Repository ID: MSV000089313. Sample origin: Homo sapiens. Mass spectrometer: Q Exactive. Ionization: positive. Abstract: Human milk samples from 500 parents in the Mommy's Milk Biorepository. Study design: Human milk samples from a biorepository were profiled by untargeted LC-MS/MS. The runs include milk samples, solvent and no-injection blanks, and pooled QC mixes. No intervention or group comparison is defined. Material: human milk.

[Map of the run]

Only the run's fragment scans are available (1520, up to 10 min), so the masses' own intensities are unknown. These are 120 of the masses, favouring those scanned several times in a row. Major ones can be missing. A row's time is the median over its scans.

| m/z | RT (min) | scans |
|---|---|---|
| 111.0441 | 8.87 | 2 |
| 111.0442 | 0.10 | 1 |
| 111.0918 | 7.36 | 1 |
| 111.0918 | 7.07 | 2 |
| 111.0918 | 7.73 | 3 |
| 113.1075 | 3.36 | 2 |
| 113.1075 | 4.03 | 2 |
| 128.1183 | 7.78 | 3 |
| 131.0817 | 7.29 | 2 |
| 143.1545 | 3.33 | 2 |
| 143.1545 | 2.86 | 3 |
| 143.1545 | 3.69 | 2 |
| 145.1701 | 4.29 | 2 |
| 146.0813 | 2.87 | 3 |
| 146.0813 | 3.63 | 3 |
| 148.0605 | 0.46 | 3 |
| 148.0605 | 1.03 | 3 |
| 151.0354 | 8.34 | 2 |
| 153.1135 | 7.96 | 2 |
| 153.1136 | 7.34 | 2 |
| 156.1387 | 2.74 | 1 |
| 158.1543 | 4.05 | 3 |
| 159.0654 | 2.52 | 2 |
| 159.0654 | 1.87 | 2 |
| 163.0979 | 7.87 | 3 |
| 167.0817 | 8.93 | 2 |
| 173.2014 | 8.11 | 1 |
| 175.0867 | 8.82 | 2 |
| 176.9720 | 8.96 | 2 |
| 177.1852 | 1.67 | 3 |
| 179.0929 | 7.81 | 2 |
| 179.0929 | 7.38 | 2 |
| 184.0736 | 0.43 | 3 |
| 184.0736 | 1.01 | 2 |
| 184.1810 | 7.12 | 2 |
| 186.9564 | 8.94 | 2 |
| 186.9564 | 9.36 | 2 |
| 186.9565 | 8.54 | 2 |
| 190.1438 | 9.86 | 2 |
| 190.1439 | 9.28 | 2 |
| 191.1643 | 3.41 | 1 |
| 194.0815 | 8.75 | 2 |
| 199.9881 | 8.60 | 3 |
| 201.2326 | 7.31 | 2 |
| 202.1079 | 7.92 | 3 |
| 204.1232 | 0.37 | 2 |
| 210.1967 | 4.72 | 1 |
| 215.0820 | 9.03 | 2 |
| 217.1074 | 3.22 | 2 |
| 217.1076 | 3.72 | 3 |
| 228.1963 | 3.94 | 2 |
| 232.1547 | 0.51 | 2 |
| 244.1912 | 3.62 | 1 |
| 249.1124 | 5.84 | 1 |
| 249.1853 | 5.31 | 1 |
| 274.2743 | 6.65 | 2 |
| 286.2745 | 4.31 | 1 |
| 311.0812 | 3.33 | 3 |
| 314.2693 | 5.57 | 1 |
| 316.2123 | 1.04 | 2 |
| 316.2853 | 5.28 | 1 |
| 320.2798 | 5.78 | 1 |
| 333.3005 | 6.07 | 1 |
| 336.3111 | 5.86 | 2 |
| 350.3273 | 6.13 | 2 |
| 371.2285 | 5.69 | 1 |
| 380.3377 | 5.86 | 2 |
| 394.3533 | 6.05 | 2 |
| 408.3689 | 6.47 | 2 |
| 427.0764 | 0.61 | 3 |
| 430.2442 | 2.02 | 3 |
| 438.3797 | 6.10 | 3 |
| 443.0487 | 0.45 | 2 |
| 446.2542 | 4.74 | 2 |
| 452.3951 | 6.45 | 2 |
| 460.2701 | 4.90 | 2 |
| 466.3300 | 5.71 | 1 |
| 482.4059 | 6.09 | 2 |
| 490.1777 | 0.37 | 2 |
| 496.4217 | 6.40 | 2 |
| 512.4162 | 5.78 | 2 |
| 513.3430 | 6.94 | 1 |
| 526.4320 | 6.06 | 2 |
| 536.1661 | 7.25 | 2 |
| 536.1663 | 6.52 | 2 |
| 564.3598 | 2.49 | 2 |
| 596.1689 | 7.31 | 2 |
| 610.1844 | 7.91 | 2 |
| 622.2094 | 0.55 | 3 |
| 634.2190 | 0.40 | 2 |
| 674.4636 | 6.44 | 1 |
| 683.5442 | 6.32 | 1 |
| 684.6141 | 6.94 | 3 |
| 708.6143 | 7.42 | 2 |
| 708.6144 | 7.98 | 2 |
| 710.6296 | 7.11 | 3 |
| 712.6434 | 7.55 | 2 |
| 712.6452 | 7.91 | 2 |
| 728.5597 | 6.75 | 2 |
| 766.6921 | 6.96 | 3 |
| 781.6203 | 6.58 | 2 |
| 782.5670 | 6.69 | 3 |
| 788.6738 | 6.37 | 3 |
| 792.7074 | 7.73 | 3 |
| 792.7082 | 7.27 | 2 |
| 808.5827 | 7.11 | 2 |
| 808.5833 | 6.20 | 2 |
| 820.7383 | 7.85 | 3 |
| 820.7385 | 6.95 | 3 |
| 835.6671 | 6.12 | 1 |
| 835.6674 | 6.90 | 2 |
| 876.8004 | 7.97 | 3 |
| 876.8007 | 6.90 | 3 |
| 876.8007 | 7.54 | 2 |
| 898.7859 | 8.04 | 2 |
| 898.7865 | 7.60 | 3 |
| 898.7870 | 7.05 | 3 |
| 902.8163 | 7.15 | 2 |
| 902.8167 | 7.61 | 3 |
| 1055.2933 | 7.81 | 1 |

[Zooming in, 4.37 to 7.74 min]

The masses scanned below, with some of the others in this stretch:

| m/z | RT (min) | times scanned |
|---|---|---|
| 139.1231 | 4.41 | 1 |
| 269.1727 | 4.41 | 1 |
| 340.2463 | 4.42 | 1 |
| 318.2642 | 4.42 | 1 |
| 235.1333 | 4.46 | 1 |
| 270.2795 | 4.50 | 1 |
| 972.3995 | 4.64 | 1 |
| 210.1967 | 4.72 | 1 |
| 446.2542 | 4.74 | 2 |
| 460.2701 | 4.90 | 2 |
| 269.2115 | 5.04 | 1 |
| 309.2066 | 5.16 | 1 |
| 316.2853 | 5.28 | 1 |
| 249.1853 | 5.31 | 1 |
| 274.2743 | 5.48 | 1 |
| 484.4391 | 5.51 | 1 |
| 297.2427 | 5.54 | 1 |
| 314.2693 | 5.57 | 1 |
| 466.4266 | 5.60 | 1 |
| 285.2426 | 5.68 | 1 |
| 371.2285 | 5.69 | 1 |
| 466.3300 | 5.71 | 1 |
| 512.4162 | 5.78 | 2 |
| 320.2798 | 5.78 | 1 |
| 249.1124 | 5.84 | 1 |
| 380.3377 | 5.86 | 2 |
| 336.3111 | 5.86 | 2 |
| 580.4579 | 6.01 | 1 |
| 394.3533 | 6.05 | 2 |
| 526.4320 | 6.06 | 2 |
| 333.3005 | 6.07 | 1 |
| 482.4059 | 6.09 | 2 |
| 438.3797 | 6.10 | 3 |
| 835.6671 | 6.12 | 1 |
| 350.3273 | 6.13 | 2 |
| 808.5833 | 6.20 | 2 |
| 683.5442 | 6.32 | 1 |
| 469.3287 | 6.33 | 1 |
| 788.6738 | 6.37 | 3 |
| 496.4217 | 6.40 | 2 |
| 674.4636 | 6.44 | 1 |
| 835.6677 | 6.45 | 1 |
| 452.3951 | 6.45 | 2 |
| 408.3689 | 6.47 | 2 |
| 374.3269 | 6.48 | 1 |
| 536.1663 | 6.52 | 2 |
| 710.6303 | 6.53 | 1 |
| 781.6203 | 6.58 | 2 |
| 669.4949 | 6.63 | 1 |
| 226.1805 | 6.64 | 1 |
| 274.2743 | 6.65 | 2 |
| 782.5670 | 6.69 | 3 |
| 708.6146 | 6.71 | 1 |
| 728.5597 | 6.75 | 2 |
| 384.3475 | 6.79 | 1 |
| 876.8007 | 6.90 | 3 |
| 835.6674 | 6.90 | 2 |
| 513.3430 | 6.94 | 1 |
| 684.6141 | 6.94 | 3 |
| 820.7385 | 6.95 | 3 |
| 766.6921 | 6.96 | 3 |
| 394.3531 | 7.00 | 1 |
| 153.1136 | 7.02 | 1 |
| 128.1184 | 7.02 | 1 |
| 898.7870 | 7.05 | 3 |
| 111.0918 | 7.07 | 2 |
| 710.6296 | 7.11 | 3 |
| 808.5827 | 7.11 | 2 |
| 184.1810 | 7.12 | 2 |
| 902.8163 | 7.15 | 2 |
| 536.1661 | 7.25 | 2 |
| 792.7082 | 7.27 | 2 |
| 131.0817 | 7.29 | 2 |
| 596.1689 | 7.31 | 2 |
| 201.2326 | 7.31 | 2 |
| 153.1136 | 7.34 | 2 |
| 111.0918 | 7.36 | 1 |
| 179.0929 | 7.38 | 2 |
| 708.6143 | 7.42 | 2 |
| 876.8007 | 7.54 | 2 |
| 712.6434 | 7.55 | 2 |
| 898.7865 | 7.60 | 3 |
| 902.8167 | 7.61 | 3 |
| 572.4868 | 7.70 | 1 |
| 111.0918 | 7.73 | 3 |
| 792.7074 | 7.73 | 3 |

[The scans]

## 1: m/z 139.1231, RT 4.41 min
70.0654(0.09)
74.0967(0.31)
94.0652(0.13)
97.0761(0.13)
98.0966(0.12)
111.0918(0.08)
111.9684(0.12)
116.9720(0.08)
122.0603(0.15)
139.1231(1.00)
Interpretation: Ion formula probably C8H15N2+.
Fragment ions:
  m/z 70.0654 C4H8N+ loss of C4H7N
  m/z 74.0967 C4H12N+ loss of C4H3N
  m/z 94.0652 C6H8N+ loss of C2H7N
  m/z 97.0761 C5H9N2+ loss of C3H6
  m/z 98.0966 C6H12N+ loss of C2H3N
  m/z 111.0918 C6H11N2+ loss of C2H4
  m/z 139.1231 C8H15N2+ precursor

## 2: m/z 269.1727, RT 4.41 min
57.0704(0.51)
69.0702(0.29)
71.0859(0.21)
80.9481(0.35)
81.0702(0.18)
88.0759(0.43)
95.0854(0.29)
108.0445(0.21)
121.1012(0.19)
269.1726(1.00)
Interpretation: Low-mass fragments fit 95.0854 C7H11+, 88.0759 C4H10NO+, 71.0859 C5H11+, 69.0702 C5H9+, 57.0704 C4H9+. Formula: undetermined. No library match.

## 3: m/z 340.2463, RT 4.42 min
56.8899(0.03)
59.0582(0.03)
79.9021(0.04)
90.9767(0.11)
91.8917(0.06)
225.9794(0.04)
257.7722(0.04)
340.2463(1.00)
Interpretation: Ion formula probably C17H35NNaO4+. This ion alone may not settle the call.

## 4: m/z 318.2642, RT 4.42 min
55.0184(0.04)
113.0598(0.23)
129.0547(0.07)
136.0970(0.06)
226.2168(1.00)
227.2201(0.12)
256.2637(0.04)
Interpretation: Ion formula probably C17H36NO4+. This ion alone may not settle the call.
Fragment ions:
  m/z 55.0184 C3H3O+
  m/z 113.0598 C6H9O2+
  m/z 129.0547 C6H9O3+
  m/z 136.0970 C5H14NO3+
  m/z 226.2168 C14H28NO+ loss of C3H8O3

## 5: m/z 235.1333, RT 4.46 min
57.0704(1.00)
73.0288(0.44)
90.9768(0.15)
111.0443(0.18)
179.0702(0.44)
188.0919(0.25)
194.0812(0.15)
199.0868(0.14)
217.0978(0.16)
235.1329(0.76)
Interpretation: Composition C14H19O3+; not identified further.
Fragment ions:
  m/z 57.0704 C4H9+
  m/z 73.0288 C3H5O2+
  m/z 111.0443 C6H7O2+
  m/z 179.0702 C10H11O3+ loss of C4H8
  m/z 235.1329 C14H19O3+ precursor

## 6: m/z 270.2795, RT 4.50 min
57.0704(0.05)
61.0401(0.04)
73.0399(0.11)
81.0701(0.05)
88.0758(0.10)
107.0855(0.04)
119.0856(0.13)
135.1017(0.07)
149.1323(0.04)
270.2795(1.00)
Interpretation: Likely formula C17H35NO ([M+H]+, ion C17H36NO+).

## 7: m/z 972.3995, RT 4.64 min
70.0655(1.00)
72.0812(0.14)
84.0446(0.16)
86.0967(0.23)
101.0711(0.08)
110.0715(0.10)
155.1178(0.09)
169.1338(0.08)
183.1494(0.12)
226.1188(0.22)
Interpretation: Low-mass fragments fit 169.1338 C9H17N2O+, 155.1178 C8H15N2O+, 110.0715 C5H8N3+, 101.0711 C4H9N2O+, 86.0967 C5H12N+, 84.0446 C4H6NO+, 72.0812 C4H10N+, 70.0655 C4H8N+. Often a marker: 86.0967 (leucine or isoleucine immonium), 84.0446 (glutamate or glutamine fragment), 70.0655 (proline immonium); isomers are possible. Formula: undetermined. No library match.

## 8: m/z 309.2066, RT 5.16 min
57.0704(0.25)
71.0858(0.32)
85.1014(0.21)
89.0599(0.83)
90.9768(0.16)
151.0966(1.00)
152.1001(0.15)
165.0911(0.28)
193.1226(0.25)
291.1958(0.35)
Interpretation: Composition C18H29O4+; not identified further.
Fragment ions:
  m/z 57.0704 C4H9+
  m/z 71.0858 C5H11+
  m/z 85.1014 C6H13+
  m/z 151.0966 C6H15O4+
  m/z 165.0911 C10H13O2+
  m/z 193.1226 C12H17O2+
  m/z 291.1958 C18H27O3+ loss of H2O

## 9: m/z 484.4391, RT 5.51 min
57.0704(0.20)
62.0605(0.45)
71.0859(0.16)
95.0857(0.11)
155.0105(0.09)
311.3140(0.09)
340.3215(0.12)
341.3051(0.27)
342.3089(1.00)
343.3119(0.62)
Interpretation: Low-mass fragments fit 95.0857 C7H11+, 71.0859 C5H11+, 62.0605 C2H8NO+, 57.0704 C4H9+. Formula: undetermined. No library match.

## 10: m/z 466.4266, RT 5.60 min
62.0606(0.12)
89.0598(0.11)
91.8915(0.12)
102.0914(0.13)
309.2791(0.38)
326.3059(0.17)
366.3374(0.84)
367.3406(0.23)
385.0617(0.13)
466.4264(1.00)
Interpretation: Likely formula C29H55NO3 ([M+H]+, ion C29H56NO3+).
Fragment ions:
  m/z 62.0606 C2H8NO+
  m/z 102.0914 C5H12NO+
  m/z 309.2791 C20H37O2+
  m/z 326.3059 C20H40NO2+
  m/z 366.3374 C23H44NO2+
  m/z 466.4264 C29H56NO3+ precursor
Chance of each structure for C29H55NO3 [M+H]+:
  19% CCCCCCCCC=CCCCCCCCC(=O)OCCN1C(C)(C)CC(O)CC1(C)C (in silico)
  81% something else

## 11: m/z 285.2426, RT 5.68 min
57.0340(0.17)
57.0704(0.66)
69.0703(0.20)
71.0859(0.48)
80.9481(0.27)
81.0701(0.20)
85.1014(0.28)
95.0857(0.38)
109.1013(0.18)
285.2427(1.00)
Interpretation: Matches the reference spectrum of MG 14:0: C17H34O4, ion [M+H-H2O]+. The spectrum gives chain length, not branching or attachment site.
Fragment ions:
  m/z 57.0340 C3H5O+
  m/z 57.0704 C4H9+
  m/z 69.0703 C5H9+
  m/z 71.0859 C5H11+
  m/z 81.0701 C6H9+
  m/z 85.1014 C6H13+
  m/z 95.0857 C7H11+
  m/z 109.1013 C8H13+
  m/z 285.2427 C17H33O3+ precursor

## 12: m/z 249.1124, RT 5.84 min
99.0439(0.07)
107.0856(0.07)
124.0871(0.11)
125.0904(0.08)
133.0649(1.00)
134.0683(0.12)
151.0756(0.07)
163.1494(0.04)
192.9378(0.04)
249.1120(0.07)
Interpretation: Ranked ion formulas (unconfirmed): C14H17O4+ 0.90. The first would be C14H16O4 as [M+H]+. If C14H17O4+: assigned product ions: 151.0756 C9H11O2+, 133.0649 C9H9O+, 107.0856 C8H11+, 99.0439 C5H7O2+. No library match.

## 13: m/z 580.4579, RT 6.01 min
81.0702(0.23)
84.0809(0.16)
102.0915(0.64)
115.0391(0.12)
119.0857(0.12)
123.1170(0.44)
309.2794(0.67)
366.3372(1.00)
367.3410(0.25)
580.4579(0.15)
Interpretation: Ion formula probably C34H62NO6+.
Fragment ions:
  m/z 81.0702 C6H9+
  m/z 84.0809 C5H10N+
  m/z 102.0915 C5H12NO+
  m/z 115.0391 C5H7O3+
  m/z 119.0857 C9H11+
  m/z 123.1170 C9H15+
  m/z 309.2794 C20H37O2+
  m/z 366.3372 C23H44NO2+
  m/z 580.4579 C34H62NO6+ precursor

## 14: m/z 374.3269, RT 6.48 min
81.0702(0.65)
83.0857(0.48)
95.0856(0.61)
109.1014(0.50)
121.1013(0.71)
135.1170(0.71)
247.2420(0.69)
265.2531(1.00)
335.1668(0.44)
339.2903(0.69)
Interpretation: Composition C21H44NO4+; not identified further.
Fragment ions:
  m/z 81.0702 C6H9+
  m/z 83.0857 C6H11+
  m/z 95.0856 C7H11+
  m/z 109.1014 C8H13+
  m/z 121.1013 C9H13+
  m/z 135.1170 C10H15+
  m/z 247.2420 C18H31+
  m/z 265.2531 C18H33O+
  m/z 339.2903 C21H39O3+ loss of H2O + NH3

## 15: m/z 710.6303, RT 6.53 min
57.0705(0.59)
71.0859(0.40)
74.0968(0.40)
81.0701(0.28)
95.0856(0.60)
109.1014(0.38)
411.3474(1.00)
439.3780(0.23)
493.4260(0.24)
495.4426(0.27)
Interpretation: Composition C43H84NO6+; not identified further.
Fragment ions:
  m/z 57.0705 C4H9+
  m/z 71.0859 C5H11+
  m/z 81.0701 C6H9+
  m/z 95.0856 C7H11+
  m/z 109.1014 C8H13+
  m/z 411.3474 C25H47O4+
  m/z 439.3780 C27H51O4+
  m/z 493.4260 C31H57O4+
  m/z 495.4426 C31H59O4+

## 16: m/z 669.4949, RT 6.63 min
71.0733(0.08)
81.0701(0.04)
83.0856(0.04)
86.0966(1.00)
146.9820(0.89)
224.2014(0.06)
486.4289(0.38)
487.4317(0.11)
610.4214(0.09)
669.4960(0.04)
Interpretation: Likely formula C35H71N2O6P ([M+Na]+, ion C35H71N2NaO6P+).
Fragment ions:
  m/z 86.0966 C5H12N+
  m/z 146.9820 C2H5NaO4P+
  m/z 224.2014 C14H26NO+
  m/z 486.4289 C30H57NNaO2+
  m/z 610.4214 C32H62NNaO6P+ loss of C3H9N
  m/z 669.4960 C35H71N2NaO6P+ precursor

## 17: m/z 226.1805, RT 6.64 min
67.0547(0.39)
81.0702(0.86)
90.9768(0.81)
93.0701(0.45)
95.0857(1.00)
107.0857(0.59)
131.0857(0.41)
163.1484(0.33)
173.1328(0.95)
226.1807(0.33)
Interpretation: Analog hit: Brassylic acid | O=C(O)CCCCCCCCCCCC(=O)O | [M+H-H2O]+ | delta -0.9840 | +HN -O. Ion formula C13H24NO2+. The scaffold is a hypothesis.
Fragment ions:
  m/z 81.0702 C6H9+
  m/z 93.0701 C7H9+
  m/z 95.0857 C7H11+
  m/z 107.0857 C8H11+
  m/z 131.0857 C10H11+
  m/z 163.1484 C12H19+ loss of CH5NO2
  m/z 173.1328 C13H17+ loss of 2 H2O + NH3
  m/z 226.1807 C13H24NO2+ precursor

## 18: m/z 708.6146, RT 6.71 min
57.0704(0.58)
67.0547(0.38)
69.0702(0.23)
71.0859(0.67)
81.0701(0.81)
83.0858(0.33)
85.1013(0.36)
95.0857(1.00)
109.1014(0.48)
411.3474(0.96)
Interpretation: Lipid: TG 40:2 (C43H78O6, [M+NH4]+).
Fragment ions:
  m/z 57.0704 C4H9+
  m/z 67.0547 C5H7+
  m/z 69.0702 C5H9+
  m/z 71.0859 C5H11+
  m/z 81.0701 C6H9+
  m/z 83.0858 C6H11+
  m/z 85.1013 C6H13+
  m/z 95.0857 C7H11+
  m/z 109.1014 C8H13+
  m/z 411.3474 C25H47O4+

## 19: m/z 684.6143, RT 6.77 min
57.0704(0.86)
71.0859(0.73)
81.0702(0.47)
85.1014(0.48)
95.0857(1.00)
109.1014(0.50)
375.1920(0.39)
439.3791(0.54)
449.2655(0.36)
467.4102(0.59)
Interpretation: Level 3: TG 38:0 | C41H78O6 | [M+NH4]+.
Fragment ions:
  m/z 57.0704 C4H9+
  m/z 71.0859 C5H11+
  m/z 81.0702 C6H9+
  m/z 85.1014 C6H13+
  m/z 95.0857 C7H11+
  m/z 109.1014 C8H13+
  m/z 439.3791 C27H51O4+
  m/z 467.4102 C29H55O4+

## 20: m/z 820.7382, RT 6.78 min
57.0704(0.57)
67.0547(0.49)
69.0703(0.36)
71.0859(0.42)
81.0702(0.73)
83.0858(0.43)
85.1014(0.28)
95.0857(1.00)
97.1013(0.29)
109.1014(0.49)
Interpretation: [M+NH4]+ of TG 48:2, C51H94O6 (rule-based lipid annotation).
Fragment ions:
  m/z 57.0704 C4H9+
  m/z 67.0547 C5H7+
  m/z 69.0703 C5H9+
  m/z 71.0859 C5H11+
  m/z 81.0702 C6H9+
  m/z 83.0858 C6H11+
  m/z 85.1014 C6H13+
  m/z 95.0857 C7H11+
  m/z 97.1013 C7H13+
  m/z 109.1014 C8H13+

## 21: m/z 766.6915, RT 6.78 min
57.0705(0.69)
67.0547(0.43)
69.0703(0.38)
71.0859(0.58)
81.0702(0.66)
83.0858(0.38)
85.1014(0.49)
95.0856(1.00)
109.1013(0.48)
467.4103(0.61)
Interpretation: Ion formula probably C47H92NO6+.
Fragment ions:
  m/z 57.0705 C4H9+
  m/z 67.0547 C5H7+
  m/z 69.0703 C5H9+
  m/z 71.0859 C5H11+
  m/z 81.0702 C6H9+
  m/z 83.0858 C6H11+
  m/z 85.1014 C6H13+
  m/z 95.0856 C7H11+
  m/z 109.1013 C8H13+
  m/z 467.4103 C29H55O4+

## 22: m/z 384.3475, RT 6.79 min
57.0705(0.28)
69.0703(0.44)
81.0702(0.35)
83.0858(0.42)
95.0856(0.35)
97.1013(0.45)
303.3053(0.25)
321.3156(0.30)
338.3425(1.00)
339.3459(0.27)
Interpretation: Likely formula C23H45NO3 ([M+H]+, ion C23H46NO3+).
Fragment ions:
  m/z 57.0705 C4H9+
  m/z 69.0703 C5H9+
  m/z 81.0702 C6H9+
  m/z 83.0858 C6H11+
  m/z 95.0856 C7H11+
  m/z 97.1013 C7H13+
  m/z 303.3053 C22H39+
  m/z 321.3156 C22H41O+ loss of CH5NO2
  m/z 338.3425 C22H44NO+ loss of CH2O2

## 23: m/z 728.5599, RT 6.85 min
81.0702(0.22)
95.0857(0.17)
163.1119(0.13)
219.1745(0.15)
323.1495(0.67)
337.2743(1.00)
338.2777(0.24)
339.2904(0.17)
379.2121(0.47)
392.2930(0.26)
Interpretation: Composition C41H79NO7P+; not identified further. Likely class: Glycerophospholipids.
Fragment ions:
  m/z 81.0702 C6H9+
  m/z 95.0857 C7H11+
  m/z 163.1119 C11H15O+
  m/z 219.1745 C15H23O+
  m/z 337.2743 C21H37O3+
  m/z 339.2904 C21H39O3+
  m/z 392.2930 C20H43NO4P+

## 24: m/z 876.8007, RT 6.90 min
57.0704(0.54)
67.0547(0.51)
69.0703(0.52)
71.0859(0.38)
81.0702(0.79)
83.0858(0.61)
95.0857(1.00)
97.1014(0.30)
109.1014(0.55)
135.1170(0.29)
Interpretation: Likely formula C55H102O6 ([M+NH4]+, ion C55H106NO6+).
Fragment ions:
  m/z 57.0704 C4H9+
  m/z 67.0547 C5H7+
  m/z 69.0703 C5H9+
  m/z 71.0859 C5H11+
  m/z 81.0702 C6H9+
  m/z 83.0858 C6H11+
  m/z 95.0857 C7H11+
  m/z 97.1014 C7H13+
  m/z 109.1014 C8H13+
  m/z 135.1170 C10H15+

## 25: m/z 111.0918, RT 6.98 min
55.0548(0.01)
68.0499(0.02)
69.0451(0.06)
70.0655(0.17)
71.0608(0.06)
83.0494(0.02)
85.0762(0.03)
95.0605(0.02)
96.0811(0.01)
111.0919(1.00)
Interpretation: Composition C6H11N2+; not identified further.
Fragment ions:
  m/z 55.0548 C4H7+ loss of C2H4N2
  m/z 68.0499 C4H6N+ loss of C2H5N
  m/z 69.0451 C3H5N2+ loss of C3H6
  m/z 70.0655 C4H8N+ loss of C2H3N
  m/z 71.0608 C3H7N2+ loss of C3H4
  m/z 85.0762 C4H9N2+ loss of C2H2
  m/z 95.0605 C5H7N2+ loss of CH4
  m/z 111.0919 C6H11N2+ precursor

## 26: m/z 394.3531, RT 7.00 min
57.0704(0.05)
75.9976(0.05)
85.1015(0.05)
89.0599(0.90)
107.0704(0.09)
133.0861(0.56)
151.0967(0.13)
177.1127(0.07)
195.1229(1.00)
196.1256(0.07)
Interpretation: Likely formula C21H44O5 ([M+NH4]+, ion C21H48NO5+).
Fragment ions:
  m/z 57.0704 C4H9+
  m/z 85.1015 C6H13+
  m/z 107.0704 C4H11O3+
  m/z 151.0967 C6H15O4+
  m/z 195.1229 C8H19O5+
Chance of each structure for C21H44O5 [M+NH4]+:
  13% 2-[2-[2-(2-tridecoxyethoxy)ethoxy]ethoxy]ethanol, CCCCCCCCCCCCCOCCOCCOCCOCCO
  6% 2-[2-[2-(2-tridecan-7-yloxyethoxy)ethoxy]ethoxy]ethanol, CCCCCCC(CCCCCC)OCCOCCOCCOCCO
  4% CCCCCCCCCCCC(C)OCCOCCOCCOCCO (in silico)
  77% something else

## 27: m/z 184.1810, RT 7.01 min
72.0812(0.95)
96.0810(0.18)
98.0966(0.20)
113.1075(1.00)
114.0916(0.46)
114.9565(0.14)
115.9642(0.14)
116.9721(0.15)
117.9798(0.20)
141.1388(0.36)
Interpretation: Composition C10H22N3+; not identified further.
Fragment ions:
  m/z 72.0812 C4H10N+
  m/z 96.0810 C6H10N+ loss of C4H12N2
  m/z 98.0966 C6H12N+ loss of C4H10N2
  m/z 113.1075 C6H13N2+ loss of C4H9N
  m/z 141.1388 C8H17N2+ loss of C2H5N

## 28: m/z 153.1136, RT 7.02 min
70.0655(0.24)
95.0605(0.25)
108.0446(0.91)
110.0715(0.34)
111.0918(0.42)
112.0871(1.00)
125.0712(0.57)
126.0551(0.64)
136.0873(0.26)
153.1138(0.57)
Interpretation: Composition C7H13N4+; not identified further.
Fragment ions:
  m/z 70.0655 C4H8N+ loss of C3H5N3
  m/z 95.0605 C5H7N2+ loss of C2H6N2
  m/z 110.0715 C5H8N3+ loss of C2H5N
  m/z 111.0918 C6H11N2+ loss of CH2N2
  m/z 112.0871 C5H10N3+ loss of C2H3N
  m/z 136.0873 C7H10N3+ loss of NH3
  m/z 153.1138 C7H13N4+ precursor

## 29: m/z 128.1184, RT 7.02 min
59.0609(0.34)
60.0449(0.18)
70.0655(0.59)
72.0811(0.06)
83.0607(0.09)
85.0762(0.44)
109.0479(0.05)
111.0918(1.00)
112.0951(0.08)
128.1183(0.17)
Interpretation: Composition C6H14N3+; not identified further.
Fragment ions:
  m/z 59.0609 C2H7N2+ loss of C4H7N
  m/z 70.0655 C4H8N+ loss of C2H6N2
  m/z 72.0811 C4H10N+ loss of C2H4N2
  m/z 83.0607 C4H7N2+ loss of C2H7N
  m/z 85.0762 C4H9N2+ loss of C2H5N
  m/z 111.0918 C6H11N2+ loss of NH3
  m/z 128.1183 C6H14N3+ precursor
Chance of each structure for C6H13N3 [M+H]+:
  10% 2-(2-methyl-4,5-dihydroimidazol-1-yl)ethanamine, CC1=NCCN1CCN
  90% something else

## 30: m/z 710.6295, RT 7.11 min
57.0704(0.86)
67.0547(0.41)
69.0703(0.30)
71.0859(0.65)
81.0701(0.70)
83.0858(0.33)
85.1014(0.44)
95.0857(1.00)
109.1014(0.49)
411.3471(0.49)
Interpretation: Likely formula C43H80O6 ([M+NH4]+, ion C43H84NO6+).
Fragment ions:
  m/z 57.0704 C4H9+
  m/z 67.0547 C5H7+
  m/z 69.0703 C5H9+
  m/z 71.0859 C5H11+
  m/z 81.0701 C6H9+
  m/z 83.0858 C6H11+
  m/z 85.1014 C6H13+
  m/z 95.0857 C7H11+
  m/z 109.1014 C8H13+
  m/z 411.3471 C25H47O4+

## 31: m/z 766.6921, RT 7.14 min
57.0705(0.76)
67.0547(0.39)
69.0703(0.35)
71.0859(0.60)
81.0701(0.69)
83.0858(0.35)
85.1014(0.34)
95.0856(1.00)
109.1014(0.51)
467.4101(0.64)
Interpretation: [M+NH4]+ of TG 44:1, C47H88O6 (rule-based lipid annotation). Sum composition; the individual chains are not resolved.
Fragment ions:
  m/z 57.0705 C4H9+
  m/z 67.0547 C5H7+
  m/z 69.0703 C5H9+
  m/z 71.0859 C5H11+
  m/z 81.0701 C6H9+
  m/z 83.0858 C6H11+
  m/z 85.1014 C6H13+
  m/z 95.0856 C7H11+
  m/z 109.1014 C8H13+
  m/z 467.4101 C29H55O4+

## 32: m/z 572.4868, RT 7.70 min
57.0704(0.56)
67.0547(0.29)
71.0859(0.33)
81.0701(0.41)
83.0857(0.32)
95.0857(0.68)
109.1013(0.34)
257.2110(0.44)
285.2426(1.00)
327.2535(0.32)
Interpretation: Ion formula probably C33H66NO6+.
Fragment ions:
  m/z 57.0704 C4H9+
  m/z 67.0547 C5H7+
  m/z 71.0859 C5H11+
  m/z 81.0701 C6H9+
  m/z 83.0857 C6H11+
  m/z 95.0857 C7H11+
  m/z 109.1013 C8H13+
  m/z 257.2110 C15H29O3+
  m/z 285.2426 C17H33O3+
  m/z 327.2535 C19H35O4+

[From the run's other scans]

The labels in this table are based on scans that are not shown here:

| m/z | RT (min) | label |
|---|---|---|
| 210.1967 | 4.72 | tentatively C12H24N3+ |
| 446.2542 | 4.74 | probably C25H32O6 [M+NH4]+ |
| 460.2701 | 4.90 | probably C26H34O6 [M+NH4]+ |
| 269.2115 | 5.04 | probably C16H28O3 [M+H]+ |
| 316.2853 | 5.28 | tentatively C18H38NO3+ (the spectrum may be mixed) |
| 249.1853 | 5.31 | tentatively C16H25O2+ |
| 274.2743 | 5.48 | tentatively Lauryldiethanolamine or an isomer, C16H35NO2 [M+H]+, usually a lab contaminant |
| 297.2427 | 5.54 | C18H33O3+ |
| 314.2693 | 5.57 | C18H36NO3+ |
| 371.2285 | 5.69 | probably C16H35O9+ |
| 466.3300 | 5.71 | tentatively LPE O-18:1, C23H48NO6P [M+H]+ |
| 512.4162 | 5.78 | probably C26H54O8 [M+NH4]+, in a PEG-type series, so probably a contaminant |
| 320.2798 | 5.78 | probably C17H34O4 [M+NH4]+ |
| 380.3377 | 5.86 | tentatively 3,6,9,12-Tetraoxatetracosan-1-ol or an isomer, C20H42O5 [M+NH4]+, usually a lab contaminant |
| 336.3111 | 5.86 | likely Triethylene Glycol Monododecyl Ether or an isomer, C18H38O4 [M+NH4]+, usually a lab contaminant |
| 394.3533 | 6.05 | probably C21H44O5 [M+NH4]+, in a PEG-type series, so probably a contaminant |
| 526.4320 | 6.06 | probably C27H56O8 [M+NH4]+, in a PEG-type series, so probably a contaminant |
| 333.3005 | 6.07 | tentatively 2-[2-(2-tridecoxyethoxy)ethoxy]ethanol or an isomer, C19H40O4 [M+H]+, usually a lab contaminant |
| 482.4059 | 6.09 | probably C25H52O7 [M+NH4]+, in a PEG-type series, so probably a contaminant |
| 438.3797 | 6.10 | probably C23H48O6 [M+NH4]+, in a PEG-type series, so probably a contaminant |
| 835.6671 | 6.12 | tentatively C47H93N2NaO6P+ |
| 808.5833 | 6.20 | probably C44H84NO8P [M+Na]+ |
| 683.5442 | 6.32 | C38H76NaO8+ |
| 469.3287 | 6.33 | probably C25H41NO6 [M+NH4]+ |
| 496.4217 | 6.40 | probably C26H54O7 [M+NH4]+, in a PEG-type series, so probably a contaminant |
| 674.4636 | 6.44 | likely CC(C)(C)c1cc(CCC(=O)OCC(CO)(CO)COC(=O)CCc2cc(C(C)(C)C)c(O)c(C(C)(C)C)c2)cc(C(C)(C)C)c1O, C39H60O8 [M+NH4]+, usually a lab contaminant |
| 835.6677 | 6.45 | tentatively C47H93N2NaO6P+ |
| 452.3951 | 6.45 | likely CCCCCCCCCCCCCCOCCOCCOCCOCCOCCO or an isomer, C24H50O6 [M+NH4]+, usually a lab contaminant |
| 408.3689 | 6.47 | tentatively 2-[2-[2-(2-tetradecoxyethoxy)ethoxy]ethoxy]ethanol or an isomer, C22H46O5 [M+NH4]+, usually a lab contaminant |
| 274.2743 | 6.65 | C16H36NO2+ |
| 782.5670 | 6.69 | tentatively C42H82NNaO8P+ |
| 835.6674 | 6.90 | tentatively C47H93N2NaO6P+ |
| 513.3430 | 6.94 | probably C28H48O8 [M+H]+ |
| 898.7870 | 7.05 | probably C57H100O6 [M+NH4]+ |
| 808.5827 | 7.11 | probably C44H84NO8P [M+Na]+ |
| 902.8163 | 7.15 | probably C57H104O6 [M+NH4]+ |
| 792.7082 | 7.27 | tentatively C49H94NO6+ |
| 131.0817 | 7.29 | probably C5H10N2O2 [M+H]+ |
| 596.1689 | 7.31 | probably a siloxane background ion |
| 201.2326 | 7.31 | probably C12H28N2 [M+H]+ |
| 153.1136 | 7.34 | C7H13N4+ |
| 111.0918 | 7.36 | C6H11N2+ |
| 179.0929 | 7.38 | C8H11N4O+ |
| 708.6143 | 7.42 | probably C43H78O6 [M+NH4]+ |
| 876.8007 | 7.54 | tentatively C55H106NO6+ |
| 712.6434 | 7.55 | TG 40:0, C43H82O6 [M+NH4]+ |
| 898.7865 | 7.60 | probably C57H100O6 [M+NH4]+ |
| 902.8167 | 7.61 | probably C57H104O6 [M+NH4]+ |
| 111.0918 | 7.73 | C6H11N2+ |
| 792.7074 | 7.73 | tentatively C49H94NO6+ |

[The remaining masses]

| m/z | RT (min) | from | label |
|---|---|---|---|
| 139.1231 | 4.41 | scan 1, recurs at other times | tentatively C8H15N2+ (perhaps background, or a peak's tail) |
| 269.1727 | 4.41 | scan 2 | unknown |
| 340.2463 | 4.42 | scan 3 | tentatively C17H35NNaO4+ |
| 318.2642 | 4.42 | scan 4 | tentatively C17H36NO4+ |
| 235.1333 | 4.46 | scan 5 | C14H19O3+ |
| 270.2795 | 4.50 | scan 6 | probably C17H35NO [M+H]+ |
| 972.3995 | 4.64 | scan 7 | unknown |
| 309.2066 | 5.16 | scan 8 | C18H29O4+ |
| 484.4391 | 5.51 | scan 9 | unknown |
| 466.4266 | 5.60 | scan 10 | probably C29H55NO3 [M+H]+ |
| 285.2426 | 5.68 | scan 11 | putatively MG 14:0, C17H34O4 [M+H-H2O]+ |
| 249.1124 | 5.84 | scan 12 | unknown |
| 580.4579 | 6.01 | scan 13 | tentatively C34H62NO6+ |
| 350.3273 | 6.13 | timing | probably [M+NH4]+ of the molecule that gives 333.3005 (tentatively 2-[2-(2-tridecoxyethoxy)ethoxy]ethanol or an isomer), usually a lab contaminant |
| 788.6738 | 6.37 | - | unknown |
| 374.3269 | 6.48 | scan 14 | C21H44NO4+ |
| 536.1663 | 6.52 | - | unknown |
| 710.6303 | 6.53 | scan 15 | C43H84NO6+ |
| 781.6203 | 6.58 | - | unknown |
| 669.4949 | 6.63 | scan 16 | probably C35H71N2O6P [M+Na]+ |
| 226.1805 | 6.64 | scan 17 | C13H24NO2+ |
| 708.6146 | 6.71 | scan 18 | TG 40:2, C43H78O6 [M+NH4]+ |
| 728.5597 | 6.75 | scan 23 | C41H79NO7P+ |
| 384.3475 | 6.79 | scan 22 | probably C23H45NO3 [M+H]+ |
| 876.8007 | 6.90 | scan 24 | probably C55H102O6 [M+NH4]+ |
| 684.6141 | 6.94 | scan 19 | TG 38:0, C41H78O6 [M+NH4]+ |
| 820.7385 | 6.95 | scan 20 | TG 48:2, C51H94O6 [M+NH4]+ |
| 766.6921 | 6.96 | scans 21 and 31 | TG 44:1, C47H88O6 [M+NH4]+ |
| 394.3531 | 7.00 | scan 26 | probably C21H44O5 [M+NH4]+ |
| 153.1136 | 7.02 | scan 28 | C7H13N4+ |
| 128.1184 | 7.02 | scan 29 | C6H14N3+ |
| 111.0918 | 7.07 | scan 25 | C6H11N2+ |
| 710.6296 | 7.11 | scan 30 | probably C43H80O6 [M+NH4]+ |
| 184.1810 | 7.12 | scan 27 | C10H22N3+ |
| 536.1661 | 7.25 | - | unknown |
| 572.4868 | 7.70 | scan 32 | tentatively C33H66NO6+ |

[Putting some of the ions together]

- At 6.07 min, 2 masses probably come from one molecule, tentatively 2-[2-(2-tridecoxyethoxy)ethoxy]ethanol or an isomer (C19H40O4), usually a lab contaminant: 333.3005 [M+H]+ and 350.3273 [M+NH4]+.